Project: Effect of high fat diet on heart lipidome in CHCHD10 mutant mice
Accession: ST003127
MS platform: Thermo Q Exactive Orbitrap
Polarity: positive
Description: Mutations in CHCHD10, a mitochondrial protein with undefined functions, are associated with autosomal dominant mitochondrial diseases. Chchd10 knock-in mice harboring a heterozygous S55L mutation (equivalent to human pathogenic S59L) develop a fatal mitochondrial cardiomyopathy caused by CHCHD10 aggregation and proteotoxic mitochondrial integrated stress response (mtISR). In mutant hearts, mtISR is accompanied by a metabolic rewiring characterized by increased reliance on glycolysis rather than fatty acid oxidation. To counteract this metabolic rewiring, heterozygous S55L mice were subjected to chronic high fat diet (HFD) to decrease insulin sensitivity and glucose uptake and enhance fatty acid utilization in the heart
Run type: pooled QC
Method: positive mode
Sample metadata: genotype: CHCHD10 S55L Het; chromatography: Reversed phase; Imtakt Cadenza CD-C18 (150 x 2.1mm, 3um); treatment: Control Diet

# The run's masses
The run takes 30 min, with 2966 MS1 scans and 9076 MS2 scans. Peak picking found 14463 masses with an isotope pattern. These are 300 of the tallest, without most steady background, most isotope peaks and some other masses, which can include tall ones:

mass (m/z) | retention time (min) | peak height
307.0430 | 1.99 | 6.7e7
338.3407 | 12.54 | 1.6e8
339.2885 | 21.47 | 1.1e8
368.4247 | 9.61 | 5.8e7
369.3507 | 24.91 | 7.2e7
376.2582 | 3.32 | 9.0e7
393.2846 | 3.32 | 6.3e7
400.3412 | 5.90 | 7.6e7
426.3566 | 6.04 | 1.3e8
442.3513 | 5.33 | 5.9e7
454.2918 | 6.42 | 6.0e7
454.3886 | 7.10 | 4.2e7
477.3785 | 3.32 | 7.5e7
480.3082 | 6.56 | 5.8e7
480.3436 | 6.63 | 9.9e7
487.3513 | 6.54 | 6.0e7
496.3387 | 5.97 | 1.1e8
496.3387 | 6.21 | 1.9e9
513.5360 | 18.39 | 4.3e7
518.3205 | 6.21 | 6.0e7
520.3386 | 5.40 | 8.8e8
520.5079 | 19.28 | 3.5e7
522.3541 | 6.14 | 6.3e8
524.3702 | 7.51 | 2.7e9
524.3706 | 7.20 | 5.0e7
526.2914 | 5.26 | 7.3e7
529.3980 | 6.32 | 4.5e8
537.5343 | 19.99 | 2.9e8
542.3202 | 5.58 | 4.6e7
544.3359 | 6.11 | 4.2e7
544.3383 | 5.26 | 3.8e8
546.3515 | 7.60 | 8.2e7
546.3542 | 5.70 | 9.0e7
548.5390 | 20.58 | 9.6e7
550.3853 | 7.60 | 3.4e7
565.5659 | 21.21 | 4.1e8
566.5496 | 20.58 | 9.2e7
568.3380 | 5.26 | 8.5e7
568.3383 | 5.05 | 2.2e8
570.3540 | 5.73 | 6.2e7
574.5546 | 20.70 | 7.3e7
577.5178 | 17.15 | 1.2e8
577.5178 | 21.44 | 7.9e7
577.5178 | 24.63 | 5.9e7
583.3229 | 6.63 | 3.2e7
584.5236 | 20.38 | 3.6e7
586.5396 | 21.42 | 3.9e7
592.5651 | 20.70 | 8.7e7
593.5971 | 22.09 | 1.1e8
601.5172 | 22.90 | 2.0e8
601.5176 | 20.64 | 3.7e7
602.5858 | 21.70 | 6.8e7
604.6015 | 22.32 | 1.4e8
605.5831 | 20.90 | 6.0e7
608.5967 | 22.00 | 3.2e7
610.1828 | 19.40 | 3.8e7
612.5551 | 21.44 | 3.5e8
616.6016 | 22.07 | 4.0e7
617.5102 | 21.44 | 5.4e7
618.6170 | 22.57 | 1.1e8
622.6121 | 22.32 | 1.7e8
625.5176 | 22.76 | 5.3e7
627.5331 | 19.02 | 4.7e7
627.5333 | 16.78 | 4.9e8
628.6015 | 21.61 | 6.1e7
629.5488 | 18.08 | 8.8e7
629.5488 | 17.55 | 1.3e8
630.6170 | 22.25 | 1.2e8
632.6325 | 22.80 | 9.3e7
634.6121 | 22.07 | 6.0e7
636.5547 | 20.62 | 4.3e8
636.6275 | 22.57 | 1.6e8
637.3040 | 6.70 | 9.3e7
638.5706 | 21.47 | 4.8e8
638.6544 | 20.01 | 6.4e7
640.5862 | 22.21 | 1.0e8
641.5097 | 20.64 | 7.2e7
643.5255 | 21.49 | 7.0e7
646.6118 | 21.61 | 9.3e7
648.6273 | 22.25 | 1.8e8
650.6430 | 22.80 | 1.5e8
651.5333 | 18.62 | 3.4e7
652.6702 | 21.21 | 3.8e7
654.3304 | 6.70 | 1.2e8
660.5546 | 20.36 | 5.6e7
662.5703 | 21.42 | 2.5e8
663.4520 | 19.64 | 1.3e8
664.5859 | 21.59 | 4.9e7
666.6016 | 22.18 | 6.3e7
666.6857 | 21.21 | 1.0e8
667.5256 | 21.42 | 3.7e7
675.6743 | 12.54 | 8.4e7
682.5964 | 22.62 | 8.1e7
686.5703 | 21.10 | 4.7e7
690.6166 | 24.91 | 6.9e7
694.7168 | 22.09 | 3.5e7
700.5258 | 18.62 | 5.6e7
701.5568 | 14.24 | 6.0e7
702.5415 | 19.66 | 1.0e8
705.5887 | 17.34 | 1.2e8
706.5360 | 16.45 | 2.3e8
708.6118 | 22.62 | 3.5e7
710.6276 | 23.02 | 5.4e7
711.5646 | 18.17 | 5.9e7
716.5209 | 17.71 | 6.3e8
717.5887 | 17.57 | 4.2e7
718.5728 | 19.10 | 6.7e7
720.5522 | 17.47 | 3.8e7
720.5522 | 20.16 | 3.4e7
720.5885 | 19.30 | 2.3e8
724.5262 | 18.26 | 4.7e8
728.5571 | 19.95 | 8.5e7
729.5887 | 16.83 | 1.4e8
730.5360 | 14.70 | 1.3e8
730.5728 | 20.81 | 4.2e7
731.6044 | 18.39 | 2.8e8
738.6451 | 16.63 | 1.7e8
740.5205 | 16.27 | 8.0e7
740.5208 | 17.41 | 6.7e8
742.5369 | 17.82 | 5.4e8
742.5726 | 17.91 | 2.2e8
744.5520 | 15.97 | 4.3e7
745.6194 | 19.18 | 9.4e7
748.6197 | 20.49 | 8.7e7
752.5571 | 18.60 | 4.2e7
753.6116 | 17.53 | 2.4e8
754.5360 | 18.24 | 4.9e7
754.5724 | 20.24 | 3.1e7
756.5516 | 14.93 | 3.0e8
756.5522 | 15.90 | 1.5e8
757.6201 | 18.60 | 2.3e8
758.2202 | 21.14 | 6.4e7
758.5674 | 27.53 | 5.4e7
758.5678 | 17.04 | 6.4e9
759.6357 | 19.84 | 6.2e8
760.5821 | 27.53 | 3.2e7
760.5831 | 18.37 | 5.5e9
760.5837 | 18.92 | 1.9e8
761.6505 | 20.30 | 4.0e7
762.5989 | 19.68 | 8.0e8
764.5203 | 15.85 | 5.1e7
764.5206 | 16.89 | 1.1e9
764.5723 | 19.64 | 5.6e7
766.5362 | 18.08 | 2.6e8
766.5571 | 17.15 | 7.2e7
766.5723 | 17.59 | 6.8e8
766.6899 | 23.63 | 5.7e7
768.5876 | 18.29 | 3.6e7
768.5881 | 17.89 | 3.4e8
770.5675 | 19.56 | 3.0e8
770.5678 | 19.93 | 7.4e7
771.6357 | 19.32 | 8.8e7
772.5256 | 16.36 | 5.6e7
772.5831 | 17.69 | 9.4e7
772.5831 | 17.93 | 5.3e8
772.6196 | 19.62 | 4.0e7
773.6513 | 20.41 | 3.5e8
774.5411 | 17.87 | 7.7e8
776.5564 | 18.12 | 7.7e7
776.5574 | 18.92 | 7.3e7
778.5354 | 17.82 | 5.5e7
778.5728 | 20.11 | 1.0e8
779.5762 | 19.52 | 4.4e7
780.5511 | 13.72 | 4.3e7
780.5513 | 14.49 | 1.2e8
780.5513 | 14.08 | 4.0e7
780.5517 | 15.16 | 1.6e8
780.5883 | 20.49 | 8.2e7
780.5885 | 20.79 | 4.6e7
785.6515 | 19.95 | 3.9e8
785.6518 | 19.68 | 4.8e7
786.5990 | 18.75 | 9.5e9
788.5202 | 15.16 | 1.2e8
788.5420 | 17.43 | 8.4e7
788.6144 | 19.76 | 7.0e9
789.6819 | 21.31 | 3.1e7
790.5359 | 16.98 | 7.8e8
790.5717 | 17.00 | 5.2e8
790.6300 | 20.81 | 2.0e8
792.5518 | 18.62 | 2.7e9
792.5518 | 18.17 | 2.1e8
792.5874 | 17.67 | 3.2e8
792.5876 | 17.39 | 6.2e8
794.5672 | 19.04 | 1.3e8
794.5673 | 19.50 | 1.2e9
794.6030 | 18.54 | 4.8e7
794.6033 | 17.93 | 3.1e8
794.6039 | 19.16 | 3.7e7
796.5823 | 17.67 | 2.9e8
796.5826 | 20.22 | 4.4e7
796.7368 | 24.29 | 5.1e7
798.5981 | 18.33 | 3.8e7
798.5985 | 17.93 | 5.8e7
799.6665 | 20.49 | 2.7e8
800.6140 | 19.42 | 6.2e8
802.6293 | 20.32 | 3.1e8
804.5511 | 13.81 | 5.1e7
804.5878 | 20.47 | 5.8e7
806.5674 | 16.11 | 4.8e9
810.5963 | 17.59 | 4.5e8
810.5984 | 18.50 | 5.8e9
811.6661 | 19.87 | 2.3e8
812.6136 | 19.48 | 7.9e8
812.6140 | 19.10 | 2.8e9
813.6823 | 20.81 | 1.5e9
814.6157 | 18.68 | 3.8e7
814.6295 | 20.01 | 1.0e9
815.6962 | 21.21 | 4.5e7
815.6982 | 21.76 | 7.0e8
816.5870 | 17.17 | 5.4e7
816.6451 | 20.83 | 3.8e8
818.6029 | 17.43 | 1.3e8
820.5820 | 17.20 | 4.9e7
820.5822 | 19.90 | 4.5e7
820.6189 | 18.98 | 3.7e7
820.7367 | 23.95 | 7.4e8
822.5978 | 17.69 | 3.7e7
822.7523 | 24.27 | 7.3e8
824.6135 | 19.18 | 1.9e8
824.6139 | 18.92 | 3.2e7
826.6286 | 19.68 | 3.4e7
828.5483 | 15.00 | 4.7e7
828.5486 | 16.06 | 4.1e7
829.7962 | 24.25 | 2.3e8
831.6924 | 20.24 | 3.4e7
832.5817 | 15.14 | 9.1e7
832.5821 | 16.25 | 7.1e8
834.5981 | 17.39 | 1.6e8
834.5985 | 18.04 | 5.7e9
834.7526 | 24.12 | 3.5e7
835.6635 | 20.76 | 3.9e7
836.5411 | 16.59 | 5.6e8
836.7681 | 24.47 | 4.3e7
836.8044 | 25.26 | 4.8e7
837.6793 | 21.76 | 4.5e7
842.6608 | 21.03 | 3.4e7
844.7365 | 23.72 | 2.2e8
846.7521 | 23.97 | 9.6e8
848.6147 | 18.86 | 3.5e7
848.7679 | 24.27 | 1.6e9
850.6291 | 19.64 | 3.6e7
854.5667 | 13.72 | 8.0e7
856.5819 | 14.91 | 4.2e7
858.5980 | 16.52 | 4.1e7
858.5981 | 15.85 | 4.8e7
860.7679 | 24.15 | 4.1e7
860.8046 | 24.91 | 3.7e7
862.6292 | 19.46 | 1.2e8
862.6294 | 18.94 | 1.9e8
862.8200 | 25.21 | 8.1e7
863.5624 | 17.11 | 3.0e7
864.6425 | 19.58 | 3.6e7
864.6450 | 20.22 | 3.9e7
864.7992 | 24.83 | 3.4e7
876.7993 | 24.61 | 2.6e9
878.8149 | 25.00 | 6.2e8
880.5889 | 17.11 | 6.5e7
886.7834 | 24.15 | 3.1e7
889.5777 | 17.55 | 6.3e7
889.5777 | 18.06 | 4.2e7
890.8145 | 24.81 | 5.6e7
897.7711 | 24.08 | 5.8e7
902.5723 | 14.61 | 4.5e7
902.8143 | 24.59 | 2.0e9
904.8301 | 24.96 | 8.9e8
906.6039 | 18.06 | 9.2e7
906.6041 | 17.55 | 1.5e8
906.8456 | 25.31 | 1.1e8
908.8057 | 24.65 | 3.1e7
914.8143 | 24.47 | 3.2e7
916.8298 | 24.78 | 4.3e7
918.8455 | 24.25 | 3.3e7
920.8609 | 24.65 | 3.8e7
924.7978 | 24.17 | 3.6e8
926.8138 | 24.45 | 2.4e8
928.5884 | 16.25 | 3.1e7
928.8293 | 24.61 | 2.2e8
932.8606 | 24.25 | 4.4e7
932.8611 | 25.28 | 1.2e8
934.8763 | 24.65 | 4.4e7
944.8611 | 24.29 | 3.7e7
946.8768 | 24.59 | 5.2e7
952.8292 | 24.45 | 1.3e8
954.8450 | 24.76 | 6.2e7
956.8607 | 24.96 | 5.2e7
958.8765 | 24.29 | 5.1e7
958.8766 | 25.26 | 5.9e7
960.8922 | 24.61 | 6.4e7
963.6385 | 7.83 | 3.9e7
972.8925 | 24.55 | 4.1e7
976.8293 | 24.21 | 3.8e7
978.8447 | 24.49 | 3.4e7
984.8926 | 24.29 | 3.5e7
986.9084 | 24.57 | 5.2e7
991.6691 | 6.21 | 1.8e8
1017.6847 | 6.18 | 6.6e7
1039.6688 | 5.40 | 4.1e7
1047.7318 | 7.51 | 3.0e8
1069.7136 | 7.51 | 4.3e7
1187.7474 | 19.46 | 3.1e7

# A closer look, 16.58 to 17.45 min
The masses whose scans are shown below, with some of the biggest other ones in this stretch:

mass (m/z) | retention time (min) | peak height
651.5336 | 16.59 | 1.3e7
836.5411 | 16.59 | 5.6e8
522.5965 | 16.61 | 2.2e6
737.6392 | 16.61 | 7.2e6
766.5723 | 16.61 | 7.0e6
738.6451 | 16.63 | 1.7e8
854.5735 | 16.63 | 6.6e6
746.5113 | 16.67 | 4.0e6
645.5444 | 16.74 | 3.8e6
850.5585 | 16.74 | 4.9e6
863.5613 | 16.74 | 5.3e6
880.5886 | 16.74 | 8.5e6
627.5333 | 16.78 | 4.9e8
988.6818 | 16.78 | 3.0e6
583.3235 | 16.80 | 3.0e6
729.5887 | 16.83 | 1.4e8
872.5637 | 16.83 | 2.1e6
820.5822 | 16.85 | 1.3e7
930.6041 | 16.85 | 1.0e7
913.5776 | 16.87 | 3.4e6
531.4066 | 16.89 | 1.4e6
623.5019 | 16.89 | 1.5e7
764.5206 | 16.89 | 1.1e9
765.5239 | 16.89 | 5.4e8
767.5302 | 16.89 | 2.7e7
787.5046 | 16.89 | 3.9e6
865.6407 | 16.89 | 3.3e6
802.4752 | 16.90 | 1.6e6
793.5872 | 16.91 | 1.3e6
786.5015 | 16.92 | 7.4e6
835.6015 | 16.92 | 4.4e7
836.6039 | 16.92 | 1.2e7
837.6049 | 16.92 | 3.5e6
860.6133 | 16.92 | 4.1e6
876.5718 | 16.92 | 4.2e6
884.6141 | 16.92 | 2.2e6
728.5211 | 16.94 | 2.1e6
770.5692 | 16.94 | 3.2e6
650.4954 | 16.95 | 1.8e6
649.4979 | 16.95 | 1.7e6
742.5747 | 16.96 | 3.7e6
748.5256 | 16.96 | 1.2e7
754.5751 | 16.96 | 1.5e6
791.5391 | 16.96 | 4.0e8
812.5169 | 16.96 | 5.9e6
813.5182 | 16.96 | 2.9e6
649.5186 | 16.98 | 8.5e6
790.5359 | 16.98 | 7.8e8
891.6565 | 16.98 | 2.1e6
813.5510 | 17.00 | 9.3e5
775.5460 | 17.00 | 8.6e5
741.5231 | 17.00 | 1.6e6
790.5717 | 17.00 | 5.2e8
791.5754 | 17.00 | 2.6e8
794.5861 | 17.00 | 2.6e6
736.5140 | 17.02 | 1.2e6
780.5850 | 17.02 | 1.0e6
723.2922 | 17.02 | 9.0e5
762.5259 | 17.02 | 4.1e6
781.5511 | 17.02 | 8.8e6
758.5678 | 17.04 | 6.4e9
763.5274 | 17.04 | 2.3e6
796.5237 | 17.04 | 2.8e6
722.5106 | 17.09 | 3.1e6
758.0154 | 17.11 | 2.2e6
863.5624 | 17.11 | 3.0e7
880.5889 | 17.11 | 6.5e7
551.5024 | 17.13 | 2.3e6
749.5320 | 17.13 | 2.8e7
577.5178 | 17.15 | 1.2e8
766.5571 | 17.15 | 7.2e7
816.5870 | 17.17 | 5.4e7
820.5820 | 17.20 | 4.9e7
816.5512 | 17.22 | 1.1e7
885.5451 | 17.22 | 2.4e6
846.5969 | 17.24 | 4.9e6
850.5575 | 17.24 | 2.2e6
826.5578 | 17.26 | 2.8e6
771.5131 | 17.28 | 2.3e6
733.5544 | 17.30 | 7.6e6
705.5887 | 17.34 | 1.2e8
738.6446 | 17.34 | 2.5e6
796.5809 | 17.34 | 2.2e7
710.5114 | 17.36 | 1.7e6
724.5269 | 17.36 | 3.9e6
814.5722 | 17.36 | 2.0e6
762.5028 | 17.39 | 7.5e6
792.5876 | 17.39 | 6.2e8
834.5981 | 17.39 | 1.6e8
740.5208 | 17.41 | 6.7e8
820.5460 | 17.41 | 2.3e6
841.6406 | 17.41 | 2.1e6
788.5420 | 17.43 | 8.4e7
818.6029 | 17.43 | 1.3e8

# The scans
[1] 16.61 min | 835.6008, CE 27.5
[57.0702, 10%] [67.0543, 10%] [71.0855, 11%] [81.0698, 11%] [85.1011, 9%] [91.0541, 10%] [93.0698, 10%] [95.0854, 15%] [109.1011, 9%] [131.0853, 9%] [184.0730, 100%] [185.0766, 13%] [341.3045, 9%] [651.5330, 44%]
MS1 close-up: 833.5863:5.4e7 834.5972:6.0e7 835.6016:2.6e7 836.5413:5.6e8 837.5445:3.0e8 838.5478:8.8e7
Probably PC 40:6, C48H84NO8P, as [M+H]+. What was isolated is the M+1 isotope of that ion. Confidence 0.77.

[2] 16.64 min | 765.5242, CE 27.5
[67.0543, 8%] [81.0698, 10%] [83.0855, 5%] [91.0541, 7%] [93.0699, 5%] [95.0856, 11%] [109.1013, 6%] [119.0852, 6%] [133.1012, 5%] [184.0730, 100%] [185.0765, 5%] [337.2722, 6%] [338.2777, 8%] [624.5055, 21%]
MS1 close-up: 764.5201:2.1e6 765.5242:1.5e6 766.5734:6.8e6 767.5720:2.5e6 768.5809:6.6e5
Composition C43H75NO8P+; not identified further. What was isolated is the M+1 isotope of that ion. Confidence 0.97.

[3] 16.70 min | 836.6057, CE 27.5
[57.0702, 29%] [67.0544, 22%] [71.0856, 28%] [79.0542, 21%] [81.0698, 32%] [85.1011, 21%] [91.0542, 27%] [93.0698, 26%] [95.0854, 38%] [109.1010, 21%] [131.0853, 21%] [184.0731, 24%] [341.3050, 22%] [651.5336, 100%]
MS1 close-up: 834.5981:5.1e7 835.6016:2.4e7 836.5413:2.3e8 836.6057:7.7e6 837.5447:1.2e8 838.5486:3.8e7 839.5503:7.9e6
A weak lead: PC 40:6, C48H84NO8P, [M+H]+. What was isolated is the M+2 isotope of that ion. Confidence 0.68. The spectrum may be mixed.

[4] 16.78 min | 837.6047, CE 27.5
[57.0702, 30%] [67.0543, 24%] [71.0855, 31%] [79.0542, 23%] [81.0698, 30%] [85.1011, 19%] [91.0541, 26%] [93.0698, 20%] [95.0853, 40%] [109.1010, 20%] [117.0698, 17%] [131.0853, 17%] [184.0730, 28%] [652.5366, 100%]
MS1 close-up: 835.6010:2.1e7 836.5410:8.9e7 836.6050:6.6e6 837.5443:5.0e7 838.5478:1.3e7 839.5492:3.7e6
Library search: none. No formula scored well. Small ions: 131.0853 C10H11+, 117.0698 C9H9+, 109.1010 C8H13+, 95.0853 C7H11+, 93.0698 C7H9+, 91.0541 C7H7+, 85.1011 C6H13+, 81.0698 C6H9+, 79.0542 C6H7+, 71.0855 C5H11+, 67.0543 C5H7+, 57.0702 C4H9+. Commonly read as 91.0541 (benzyl or tropylium), though other structures fit. The spectrum may be mixed.

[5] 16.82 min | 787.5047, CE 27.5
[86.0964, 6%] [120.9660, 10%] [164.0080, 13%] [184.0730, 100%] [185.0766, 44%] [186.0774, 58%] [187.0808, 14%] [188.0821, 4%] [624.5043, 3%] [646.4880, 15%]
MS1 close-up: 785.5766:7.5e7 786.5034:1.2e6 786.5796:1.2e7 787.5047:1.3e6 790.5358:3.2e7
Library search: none. No formula scored well. Neutral losses: C2H8NO4P to 646.4880. Small ions: 86.0964 C5H12N+.

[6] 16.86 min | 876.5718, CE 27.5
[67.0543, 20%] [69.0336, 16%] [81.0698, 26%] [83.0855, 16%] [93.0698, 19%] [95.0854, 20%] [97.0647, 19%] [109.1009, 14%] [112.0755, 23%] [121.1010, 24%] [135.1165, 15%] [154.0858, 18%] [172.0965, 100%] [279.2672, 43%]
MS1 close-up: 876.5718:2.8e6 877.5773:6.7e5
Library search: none. No formula scored well. Small ions: 172.0965 C8H14NO3+, 154.0858 C8H12NO2+, 135.1165 C10H15+, 121.1010 C9H13+, 112.0755 C6H10NO+, 109.1009 C8H13+, 97.0647 C6H9O+, 95.0854 C7H11+, 93.0698 C7H9+, 83.0855 C6H11+, 81.0698 C6H9+, 69.0336 C4H5O+, 67.0543 C5H7+.

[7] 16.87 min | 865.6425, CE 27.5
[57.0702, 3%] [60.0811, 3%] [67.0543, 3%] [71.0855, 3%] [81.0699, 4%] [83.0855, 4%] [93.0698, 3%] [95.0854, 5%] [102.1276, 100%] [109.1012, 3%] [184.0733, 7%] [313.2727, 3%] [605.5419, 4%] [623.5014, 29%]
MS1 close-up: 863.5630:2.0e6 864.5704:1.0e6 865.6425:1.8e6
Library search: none. No formula scored well. Small ions: 102.1276 C6H16N+, 95.0854 C7H11+.

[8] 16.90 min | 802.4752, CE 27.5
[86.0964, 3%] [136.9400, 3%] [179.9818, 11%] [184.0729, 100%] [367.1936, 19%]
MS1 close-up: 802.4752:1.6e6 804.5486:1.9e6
Tentative composition C43H74KNO8P+. This ion alone may not settle the call. Confidence 0.51.
Peak assignments: m/z 179.9818 C2H8KNO4P+

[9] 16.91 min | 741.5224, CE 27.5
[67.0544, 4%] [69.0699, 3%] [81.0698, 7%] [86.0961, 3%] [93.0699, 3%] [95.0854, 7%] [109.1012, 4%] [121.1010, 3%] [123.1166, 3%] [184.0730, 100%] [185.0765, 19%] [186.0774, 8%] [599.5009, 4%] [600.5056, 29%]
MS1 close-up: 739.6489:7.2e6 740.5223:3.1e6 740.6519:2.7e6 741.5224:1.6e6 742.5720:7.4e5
Composition C41H75NO8P+; not identified further. What was isolated is the M+1 isotope of that ion. Confidence 0.95.

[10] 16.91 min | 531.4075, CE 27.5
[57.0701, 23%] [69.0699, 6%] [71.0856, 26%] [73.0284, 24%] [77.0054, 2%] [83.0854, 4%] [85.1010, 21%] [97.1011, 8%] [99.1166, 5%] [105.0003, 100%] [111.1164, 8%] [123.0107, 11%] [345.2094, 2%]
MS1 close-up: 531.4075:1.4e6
[M+H]+ of C30H58O5S; probably CCCCCCCCCCCCOC(=O)CCSCCC(=O)OCCCCCCC(O)CCCCC or a near isomer. Confidence 0.86.
Peak assignments: m/z 123.0107 C3H7O3S+; m/z 111.1164 C8H15+; m/z 105.0003 C3H5O2S+; m/z 99.1166 C7H15+; m/z 97.1011 C7H13+; m/z 85.1010 C6H13+; m/z 73.0284 C3H5O2+; m/z 71.0856 C5H11+; m/z 69.0699 C5H9+; m/z 57.0701 C4H9+

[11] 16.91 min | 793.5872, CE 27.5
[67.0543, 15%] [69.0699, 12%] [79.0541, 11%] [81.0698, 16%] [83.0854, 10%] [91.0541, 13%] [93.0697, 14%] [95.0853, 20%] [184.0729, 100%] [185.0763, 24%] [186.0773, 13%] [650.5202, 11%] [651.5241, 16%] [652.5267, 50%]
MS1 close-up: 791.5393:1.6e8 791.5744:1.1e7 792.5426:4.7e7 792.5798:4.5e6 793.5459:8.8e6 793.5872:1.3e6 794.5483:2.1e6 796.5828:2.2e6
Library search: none. No formula scored well. Small ions: 95.0853 C7H11+, 93.0697 C7H9+, 91.0541 C7H7+, 83.0854 C6H11+, 81.0698 C6H9+, 79.0541 C6H7+, 69.0699 C5H9+, 67.0543 C5H7+. The spectrum may be mixed.

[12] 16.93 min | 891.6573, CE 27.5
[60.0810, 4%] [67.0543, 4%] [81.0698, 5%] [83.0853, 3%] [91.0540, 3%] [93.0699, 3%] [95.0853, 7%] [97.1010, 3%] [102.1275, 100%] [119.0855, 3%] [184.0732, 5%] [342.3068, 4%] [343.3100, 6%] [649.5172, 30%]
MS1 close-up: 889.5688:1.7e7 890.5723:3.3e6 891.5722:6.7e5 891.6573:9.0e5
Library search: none. No formula scored well. Small ions: 102.1275 C6H16N+, 95.0853 C7H11+, 81.0698 C6H9+.

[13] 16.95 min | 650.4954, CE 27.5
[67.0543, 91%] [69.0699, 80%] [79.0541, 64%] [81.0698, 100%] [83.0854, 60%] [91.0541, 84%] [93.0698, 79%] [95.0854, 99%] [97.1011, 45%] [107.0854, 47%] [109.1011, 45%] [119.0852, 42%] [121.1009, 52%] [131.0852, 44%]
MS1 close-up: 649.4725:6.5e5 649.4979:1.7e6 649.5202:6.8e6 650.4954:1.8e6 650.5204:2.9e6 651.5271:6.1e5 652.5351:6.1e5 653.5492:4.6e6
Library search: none. Ranked ion formulas (unconfirmed): C38H68NO7+ 0.32. Small ions: 131.0852 C10H11+, 121.1009 C9H13+, 119.0852 C9H11+, 109.1011 C8H13+, 107.0854 C8H11+, 97.1011 C7H13+, 95.0854 C7H11+, 93.0698 C7H9+, 91.0541 C7H7+, 83.0854 C6H11+, 81.0698 C6H9+, 79.0541 C6H7+, 69.0699 C5H9+, 67.0543 C5H7+. Commonly read as 91.0541 (benzyl or tropylium), though other structures fit. The spectrum may be mixed.

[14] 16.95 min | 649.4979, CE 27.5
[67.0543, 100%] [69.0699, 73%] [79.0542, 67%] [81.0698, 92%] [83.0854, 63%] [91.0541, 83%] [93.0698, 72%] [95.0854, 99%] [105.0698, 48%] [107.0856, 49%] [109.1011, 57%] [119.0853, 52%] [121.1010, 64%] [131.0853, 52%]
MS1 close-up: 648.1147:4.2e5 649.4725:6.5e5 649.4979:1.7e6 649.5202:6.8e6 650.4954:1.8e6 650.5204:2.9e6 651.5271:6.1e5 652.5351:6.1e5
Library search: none. No formula scored well. Small ions: 131.0853 C10H11+, 121.1010 C9H13+, 119.0853 C9H11+, 109.1011 C8H13+, 107.0856 C8H11+, 105.0698 C8H9+, 95.0854 C7H11+, 93.0698 C7H9+, 91.0541 C7H7+, 83.0854 C6H11+, 81.0698 C6H9+, 79.0542 C6H7+, 69.0699 C5H9+, 67.0543 C5H7+. Commonly read as 91.0541 (benzyl or tropylium), though other structures fit. The spectrum may be mixed.

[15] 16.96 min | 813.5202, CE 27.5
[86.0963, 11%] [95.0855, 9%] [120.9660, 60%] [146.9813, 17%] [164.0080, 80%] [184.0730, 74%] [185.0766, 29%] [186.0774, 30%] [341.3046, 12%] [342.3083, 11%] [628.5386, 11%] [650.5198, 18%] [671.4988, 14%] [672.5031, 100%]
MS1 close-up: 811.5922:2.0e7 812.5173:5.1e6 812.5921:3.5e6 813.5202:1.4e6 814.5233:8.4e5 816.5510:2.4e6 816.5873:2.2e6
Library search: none. No formula scored well. Neutral losses: C2H8NO4P to 672.5031. Small ions: 95.0855 C7H11+, 86.0963 C5H12N+.

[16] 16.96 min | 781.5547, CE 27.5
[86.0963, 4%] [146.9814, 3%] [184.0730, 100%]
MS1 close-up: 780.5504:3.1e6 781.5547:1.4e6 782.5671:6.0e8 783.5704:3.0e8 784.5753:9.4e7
Composition C42H80NNaO8P+; not identified further. Confidence 0.96. Likely class: Glycerophospholipids. What was isolated is the M+1 isotope of that ion.

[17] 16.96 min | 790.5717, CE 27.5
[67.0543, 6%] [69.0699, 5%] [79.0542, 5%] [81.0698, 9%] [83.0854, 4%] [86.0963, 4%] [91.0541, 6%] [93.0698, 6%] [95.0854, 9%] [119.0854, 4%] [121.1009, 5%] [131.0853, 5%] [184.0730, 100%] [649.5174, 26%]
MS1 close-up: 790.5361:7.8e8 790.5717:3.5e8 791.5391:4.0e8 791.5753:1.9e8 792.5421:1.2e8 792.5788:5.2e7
Probably PC O-38:7, C46H80NO7P, as [M+H]+. This scan alone may not settle the call. Confidence 0.88. The spectrum may be mixed.
Peak assignments: m/z 131.0853 C10H11+; m/z 121.1009 C9H13+; m/z 119.0854 C9H11+; m/z 95.0854 C7H11+; m/z 93.0698 C7H9+; m/z 91.0541 C7H7+; m/z 86.0963 C5H12N+; m/z 83.0854 C6H11+; m/z 81.0698 C6H9+; m/z 79.0542 C6H7+; m/z 69.0699 C5H9+; m/z 67.0543 C5H7+

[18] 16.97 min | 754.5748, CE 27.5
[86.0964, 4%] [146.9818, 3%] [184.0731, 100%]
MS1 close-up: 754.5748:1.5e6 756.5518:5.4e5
Tentative composition C43H81NO7P+. Confidence 0.66.
Peak assignments: m/z 86.0964 C5H12N+

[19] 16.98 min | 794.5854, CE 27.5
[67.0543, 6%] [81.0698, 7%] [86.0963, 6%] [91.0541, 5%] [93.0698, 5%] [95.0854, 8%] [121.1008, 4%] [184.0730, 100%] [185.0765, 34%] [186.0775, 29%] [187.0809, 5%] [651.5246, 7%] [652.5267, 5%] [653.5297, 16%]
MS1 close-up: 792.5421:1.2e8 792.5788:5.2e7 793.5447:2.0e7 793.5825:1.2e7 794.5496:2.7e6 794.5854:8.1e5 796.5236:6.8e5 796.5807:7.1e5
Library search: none. No formula scored well. Small ions: 95.0854 C7H11+, 93.0698 C7H9+, 86.0963 C5H12N+, 81.0698 C6H9+, 67.0543 C5H7+. The spectrum may be mixed.

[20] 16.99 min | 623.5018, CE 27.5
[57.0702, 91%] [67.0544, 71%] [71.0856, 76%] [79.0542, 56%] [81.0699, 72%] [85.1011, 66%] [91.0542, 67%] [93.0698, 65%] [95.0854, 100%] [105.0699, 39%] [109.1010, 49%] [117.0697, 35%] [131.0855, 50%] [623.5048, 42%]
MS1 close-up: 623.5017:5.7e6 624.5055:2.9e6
Likely formula C41H68O5 ([M+H-H2O]+, ion C41H67O4+). Confidence 0.89.
Peak assignments: m/z 623.5048 precursor; m/z 131.0855 C10H11+; m/z 117.0697 C9H9+; m/z 109.1010 C8H13+; m/z 105.0699 C8H9+; m/z 95.0854 C7H11+; m/z 93.0698 C7H9+; m/z 91.0542 C7H7+; m/z 85.1011 C6H13+; m/z 81.0699 C6H9+; m/z 79.0542 C6H7+; m/z 71.0856 C5H11+; m/z 67.0544 C5H7+; m/z 57.0702 C4H9+

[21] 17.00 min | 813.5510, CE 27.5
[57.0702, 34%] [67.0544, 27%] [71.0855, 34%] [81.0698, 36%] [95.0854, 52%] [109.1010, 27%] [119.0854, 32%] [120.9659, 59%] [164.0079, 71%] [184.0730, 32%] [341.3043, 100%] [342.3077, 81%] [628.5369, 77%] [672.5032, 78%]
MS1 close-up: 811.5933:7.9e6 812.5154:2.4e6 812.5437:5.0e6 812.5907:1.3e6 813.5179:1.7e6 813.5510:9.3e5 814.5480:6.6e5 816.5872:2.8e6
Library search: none. No formula scored well. Small ions: 119.0854 C9H11+, 109.1010 C8H13+, 95.0854 C7H11+, 81.0698 C6H9+, 71.0855 C5H11+, 67.0544 C5H7+, 57.0702 C4H9+. The spectrum may be mixed.

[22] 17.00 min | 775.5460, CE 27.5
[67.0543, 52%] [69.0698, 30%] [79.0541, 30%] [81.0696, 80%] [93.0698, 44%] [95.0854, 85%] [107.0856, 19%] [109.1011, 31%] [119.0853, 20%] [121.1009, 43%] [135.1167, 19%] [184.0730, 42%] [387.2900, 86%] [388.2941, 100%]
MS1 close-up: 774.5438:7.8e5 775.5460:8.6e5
Composition C45H77NO7P+; not identified further. What was isolated is the M+1 isotope of that ion. Confidence 0.93.

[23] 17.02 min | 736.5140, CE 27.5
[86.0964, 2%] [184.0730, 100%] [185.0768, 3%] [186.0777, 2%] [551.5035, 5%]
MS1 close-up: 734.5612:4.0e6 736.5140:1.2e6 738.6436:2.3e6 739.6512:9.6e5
A weak lead: PC 30:1;O2, C38H74NO10P, [M+H]+. Confidence 0.81.
Peak assignments: m/z 551.5035 C35H67O4+

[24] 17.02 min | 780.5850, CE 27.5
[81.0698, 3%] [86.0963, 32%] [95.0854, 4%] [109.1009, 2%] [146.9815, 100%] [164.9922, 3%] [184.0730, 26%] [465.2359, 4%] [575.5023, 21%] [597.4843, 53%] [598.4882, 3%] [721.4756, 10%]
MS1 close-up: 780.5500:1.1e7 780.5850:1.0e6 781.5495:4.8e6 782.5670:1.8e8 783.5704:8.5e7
Tentative composition C45H83NO7P+. Confidence 0.81. The spectrum may be mixed.
Peak assignments: m/z 597.4843 C32H70O7P+; m/z 575.5023 C37H67O4+; m/z 86.0963 C5H12N+

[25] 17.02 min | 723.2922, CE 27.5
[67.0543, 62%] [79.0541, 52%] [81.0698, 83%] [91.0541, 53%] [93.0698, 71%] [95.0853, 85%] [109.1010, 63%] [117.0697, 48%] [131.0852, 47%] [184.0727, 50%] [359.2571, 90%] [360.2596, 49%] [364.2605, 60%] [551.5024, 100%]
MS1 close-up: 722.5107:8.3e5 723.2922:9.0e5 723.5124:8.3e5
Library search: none. No formula scored well. Small ions: 131.0852 C10H11+, 117.0697 C9H9+, 109.1010 C8H13+, 95.0853 C7H11+, 93.0698 C7H9+, 91.0541 C7H7+, 81.0698 C6H9+, 79.0541 C6H7+, 67.0543 C5H7+. Commonly read as 91.0541 (benzyl or tropylium), though other structures fit.

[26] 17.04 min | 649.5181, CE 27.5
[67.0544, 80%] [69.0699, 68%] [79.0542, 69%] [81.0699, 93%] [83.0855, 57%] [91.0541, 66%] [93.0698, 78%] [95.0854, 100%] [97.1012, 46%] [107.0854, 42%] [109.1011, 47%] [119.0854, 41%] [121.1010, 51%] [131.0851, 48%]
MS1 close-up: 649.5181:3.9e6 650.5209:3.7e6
Likely formula C43H70O5 ([M+H-H2O]+, ion C43H69O4+). Confidence 0.88.
Peak assignments: m/z 131.0851 C10H11+; m/z 121.1010 C9H13+; m/z 119.0854 C9H11+; m/z 109.1011 C8H13+; m/z 107.0854 C8H11+; m/z 97.1012 C7H13+; m/z 95.0854 C7H11+; m/z 93.0698 C7H9+; m/z 91.0541 C7H7+; m/z 83.0855 C6H11+; m/z 81.0699 C6H9+; m/z 79.0542 C6H7+; m/z 69.0699 C5H9+; m/z 67.0544 C5H7+

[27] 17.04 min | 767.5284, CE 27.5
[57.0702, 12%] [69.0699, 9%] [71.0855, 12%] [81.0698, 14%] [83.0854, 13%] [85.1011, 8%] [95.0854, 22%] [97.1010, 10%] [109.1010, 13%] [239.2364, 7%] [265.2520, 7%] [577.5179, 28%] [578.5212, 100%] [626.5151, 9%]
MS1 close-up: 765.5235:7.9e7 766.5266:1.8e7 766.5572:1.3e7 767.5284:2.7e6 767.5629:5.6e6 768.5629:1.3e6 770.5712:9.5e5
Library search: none. No formula scored well. Small ions: 109.1010 C8H13+, 97.1010 C7H13+, 95.0854 C7H11+, 85.1011 C6H13+, 83.0854 C6H11+, 81.0698 C6H9+, 71.0855 C5H11+, 69.0699 C5H9+, 57.0702 C4H9+. The spectrum may be mixed.

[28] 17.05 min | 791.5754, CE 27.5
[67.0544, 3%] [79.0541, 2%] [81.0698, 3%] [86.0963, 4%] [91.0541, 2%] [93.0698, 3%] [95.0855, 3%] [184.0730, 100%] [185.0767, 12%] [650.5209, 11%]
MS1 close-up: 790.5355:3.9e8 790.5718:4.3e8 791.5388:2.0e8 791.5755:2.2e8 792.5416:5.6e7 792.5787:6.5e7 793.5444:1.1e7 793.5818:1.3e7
Probably PC O-38:7, C46H80NO7P, as [M+H]+. What was isolated is the M+1 isotope of that ion. Confidence 0.82.

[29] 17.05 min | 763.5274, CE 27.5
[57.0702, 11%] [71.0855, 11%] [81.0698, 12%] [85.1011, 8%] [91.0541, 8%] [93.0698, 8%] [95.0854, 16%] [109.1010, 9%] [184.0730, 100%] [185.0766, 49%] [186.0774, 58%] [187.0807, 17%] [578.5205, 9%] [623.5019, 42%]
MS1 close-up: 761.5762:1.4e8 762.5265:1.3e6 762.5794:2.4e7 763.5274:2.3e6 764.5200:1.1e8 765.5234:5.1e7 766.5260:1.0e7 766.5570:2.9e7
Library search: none. No formula scored well. Small ions: 109.1010 C8H13+, 95.0854 C7H11+, 93.0698 C7H9+, 91.0541 C7H7+, 85.1011 C6H13+, 81.0698 C6H9+, 71.0855 C5H11+, 57.0702 C4H9+.

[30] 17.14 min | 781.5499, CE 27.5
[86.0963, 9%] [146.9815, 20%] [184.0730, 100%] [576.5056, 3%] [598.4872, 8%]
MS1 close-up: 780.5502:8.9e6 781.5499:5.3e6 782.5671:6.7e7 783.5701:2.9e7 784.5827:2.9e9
Tentative composition C43H78N2O8P+. This ion alone may not settle the call. Confidence 0.73.
Peak assignments: m/z 86.0963 C5H12N+

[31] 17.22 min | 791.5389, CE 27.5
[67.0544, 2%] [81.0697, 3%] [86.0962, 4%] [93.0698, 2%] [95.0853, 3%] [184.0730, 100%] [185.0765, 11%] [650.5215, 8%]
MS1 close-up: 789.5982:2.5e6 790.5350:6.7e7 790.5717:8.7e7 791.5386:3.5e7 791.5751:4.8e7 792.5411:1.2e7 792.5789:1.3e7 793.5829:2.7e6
Composition C45H77NO8P+; not identified further. Confidence 0.98. Likely class: Glycerophospholipids. What was isolated is the M+1 isotope of that ion. The spectrum may be mixed.

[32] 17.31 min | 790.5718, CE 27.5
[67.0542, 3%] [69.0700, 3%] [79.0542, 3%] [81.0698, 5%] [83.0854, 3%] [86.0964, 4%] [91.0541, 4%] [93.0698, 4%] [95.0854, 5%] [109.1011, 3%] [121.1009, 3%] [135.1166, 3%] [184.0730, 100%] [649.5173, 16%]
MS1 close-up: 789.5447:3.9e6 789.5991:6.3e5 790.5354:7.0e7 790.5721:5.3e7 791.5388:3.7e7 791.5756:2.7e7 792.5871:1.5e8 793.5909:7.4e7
Probably PC O-38:7, C46H80NO7P, as [M+H]+. Confidence 0.90. The spectrum may be mixed.
Peak assignments: m/z 95.0854 C7H11+; m/z 93.0698 C7H9+; m/z 86.0964 C5H12N+; m/z 81.0698 C6H9+

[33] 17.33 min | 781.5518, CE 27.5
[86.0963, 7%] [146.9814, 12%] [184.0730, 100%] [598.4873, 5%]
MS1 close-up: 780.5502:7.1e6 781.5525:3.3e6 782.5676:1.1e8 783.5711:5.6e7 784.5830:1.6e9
Composition C42H80NNaO8P+; not identified further. What was isolated is the M+1 isotope of that ion. Confidence 0.97.

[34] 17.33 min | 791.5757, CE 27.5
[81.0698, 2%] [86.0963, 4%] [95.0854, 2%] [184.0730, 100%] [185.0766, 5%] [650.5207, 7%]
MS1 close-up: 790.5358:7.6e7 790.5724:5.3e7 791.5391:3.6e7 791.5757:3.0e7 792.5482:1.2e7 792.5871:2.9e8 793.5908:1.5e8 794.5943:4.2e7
Probably PC O-38:7, C46H80NO7P, as [M+H]+. What was isolated is the M+1 isotope of that ion. Confidence 0.87. The spectrum may be mixed.

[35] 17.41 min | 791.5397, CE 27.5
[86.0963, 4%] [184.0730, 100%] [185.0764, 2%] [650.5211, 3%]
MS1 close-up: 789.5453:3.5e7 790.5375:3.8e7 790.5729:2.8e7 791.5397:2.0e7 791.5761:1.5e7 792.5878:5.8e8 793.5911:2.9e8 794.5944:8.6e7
Tentative composition C45H77NO8P+.

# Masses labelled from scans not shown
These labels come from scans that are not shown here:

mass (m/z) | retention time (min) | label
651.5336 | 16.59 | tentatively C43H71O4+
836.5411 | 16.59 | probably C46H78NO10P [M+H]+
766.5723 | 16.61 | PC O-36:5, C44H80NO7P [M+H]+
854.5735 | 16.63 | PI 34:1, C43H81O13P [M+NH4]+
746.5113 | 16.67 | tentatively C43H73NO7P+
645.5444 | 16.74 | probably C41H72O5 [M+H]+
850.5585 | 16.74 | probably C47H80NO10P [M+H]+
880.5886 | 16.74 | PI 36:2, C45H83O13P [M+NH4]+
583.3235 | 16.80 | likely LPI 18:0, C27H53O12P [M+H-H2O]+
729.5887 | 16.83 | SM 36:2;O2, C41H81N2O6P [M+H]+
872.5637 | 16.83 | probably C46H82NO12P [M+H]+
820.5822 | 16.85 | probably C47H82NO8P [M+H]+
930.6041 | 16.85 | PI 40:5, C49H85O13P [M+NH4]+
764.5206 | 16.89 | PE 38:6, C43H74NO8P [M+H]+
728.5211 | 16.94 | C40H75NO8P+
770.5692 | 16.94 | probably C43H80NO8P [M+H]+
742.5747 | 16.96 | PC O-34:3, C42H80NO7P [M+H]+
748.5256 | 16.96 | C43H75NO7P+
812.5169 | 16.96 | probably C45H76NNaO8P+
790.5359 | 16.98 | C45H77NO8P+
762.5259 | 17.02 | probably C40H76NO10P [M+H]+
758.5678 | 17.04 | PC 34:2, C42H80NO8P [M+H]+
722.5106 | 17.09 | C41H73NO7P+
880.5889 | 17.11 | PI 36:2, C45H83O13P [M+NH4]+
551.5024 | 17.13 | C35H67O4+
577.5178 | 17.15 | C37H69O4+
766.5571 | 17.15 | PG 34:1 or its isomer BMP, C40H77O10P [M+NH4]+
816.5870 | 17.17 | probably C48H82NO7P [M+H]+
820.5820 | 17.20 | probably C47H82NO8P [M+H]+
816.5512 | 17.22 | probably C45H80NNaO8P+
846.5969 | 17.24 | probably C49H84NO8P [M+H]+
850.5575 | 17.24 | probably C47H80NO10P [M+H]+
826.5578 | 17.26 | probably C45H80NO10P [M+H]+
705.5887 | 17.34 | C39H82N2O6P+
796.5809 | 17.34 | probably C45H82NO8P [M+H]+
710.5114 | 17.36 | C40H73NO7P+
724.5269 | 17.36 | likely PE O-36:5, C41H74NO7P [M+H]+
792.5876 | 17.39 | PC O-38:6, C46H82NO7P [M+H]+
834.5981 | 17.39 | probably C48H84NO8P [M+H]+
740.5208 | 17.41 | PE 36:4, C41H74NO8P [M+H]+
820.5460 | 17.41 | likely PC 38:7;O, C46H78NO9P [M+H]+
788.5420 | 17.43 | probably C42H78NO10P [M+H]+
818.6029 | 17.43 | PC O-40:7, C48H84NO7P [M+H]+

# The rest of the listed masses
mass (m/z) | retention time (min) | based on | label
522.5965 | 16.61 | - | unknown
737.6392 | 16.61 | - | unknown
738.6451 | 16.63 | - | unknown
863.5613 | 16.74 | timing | probably [M+H]+ of the molecule that gives 880.5886 (PI 36:2)
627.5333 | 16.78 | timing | probably [M+H-H2O]+ of the molecule that gives 645.5444 (C41H72O5)
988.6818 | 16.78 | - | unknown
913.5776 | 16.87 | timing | probably [M+H]+ of the molecule that gives 930.6041 (PI 40:5)
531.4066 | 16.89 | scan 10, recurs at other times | likely CCCCCCCCCCCCOC(=O)CCSCCC(=O)OCCCCCCC(O)CCCCC or an isomer, C30H58O5S [M+H]+, usually a lab contaminant (perhaps background, or a peak's tail)
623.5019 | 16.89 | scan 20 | probably C41H68O5 [M+H-H2O]+
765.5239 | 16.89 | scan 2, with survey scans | probably an isotope peak of 764.5206
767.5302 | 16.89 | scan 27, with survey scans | probably an isotope peak of 764.5206
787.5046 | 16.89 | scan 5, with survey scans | probably an isotope peak of 786.5015
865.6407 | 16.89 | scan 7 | unknown
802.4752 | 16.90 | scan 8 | tentatively C43H74KNO8P+
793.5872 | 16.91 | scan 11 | unknown
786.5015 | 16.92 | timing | probably [M+Na]+ of the molecule that gives 764.5206 (PE 38:6)
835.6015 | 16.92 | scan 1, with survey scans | probably an isotope peak of 834.5978
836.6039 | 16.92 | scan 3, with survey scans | probably an isotope peak of 834.5978
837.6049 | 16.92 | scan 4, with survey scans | probably an isotope peak of 834.5978
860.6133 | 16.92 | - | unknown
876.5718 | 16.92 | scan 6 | unknown
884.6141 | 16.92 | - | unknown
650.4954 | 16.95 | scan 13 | unknown
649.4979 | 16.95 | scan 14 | unknown
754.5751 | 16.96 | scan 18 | tentatively C43H81NO7P+
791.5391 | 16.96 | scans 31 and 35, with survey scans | probably an isotope peak of 790.5359
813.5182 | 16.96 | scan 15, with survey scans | probably an isotope peak of 812.5169
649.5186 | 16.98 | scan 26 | probably C43H70O5 [M+H-H2O]+
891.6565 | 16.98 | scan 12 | unknown
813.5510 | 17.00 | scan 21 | unknown
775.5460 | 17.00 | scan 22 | perhaps an isotope peak of C45H77NO7P+
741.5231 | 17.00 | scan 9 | perhaps an isotope peak of C41H75NO8P+
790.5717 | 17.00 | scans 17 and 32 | likely PC O-38:7, C46H80NO7P [M+H]+ (the spectrum may be mixed)
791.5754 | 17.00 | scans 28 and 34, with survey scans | probably an isotope peak of 790.5717
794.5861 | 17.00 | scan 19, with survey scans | probably an isotope peak of 790.5717
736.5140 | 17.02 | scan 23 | tentatively PC 30:1;O2, C38H74NO10P [M+H]+
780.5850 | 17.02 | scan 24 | tentatively C45H83NO7P+ (the spectrum may be mixed)
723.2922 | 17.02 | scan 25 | unknown
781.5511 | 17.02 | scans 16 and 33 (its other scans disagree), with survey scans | probably an isotope peak of 780.5500
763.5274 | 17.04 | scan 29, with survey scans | probably an isotope peak of 762.5259
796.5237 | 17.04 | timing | probably [M+K]+ of the molecule that gives 758.5678 (PC 34:2)
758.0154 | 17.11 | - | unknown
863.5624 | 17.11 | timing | probably [M+H]+ of the molecule that gives 880.5889 (PI 36:2)
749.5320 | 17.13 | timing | probably [M+H]+ of the molecule that gives 766.5571 (PG 34:1 or its isomer BMP)
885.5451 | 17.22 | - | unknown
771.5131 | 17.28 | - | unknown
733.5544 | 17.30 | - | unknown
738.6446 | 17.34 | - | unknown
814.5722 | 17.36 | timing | probably [M+Na]+ of the molecule that gives 792.5876 (PC O-38:6)
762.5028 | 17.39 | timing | probably [M+Na]+ of the molecule that gives 740.5208 (PE 36:4)
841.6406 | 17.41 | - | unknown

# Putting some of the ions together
- At 16.74 min, 2 masses probably come from one molecule, PI 36:2 (C45H83O13P): 880.5886 [M+NH4]+ and 863.5613 [M+H]+.
- At 16.74 min, 2 masses probably come from one molecule, C41H72O5: 645.5444 [M+H]+ and 627.5333 [M+H-H2O]+.
- At 16.85 min, 2 masses probably come from one molecule, PI 40:5 (C49H85O13P): 930.6041 [M+NH4]+ and 913.5776 [M+H]+.
- At 16.89 min, 2 masses probably come from one molecule, PE 38:6 (C43H74NO8P): 764.5206 [M+H]+ and 786.5015 [M+Na]+.
- At 17.04 min, 2 masses probably come from one molecule, PC 34:2 (C42H80NO8P): 758.5678 [M+H]+ and 796.5237 [M+K]+.
- At 17.11 min, 2 masses probably come from one molecule, PI 36:2 (C45H83O13P): 880.5889 [M+NH4]+ and 863.5624 [M+H]+.
- At 17.15 min, 2 masses probably come from one molecule, PG 34:1 or its isomer BMP (C40H77O10P): 766.5571 [M+NH4]+ and 749.5320 [M+H]+.
- At 17.39 min, 2 masses probably come from one molecule, PC O-38:6 (C46H82NO7P): 792.5876 [M+H]+ and 814.5722 [M+Na]+.
- At 17.41 min, 2 masses probably come from one molecule, PE 36:4 (C41H74NO8P): 740.5208 [M+H]+ and 762.5028 [M+Na]+.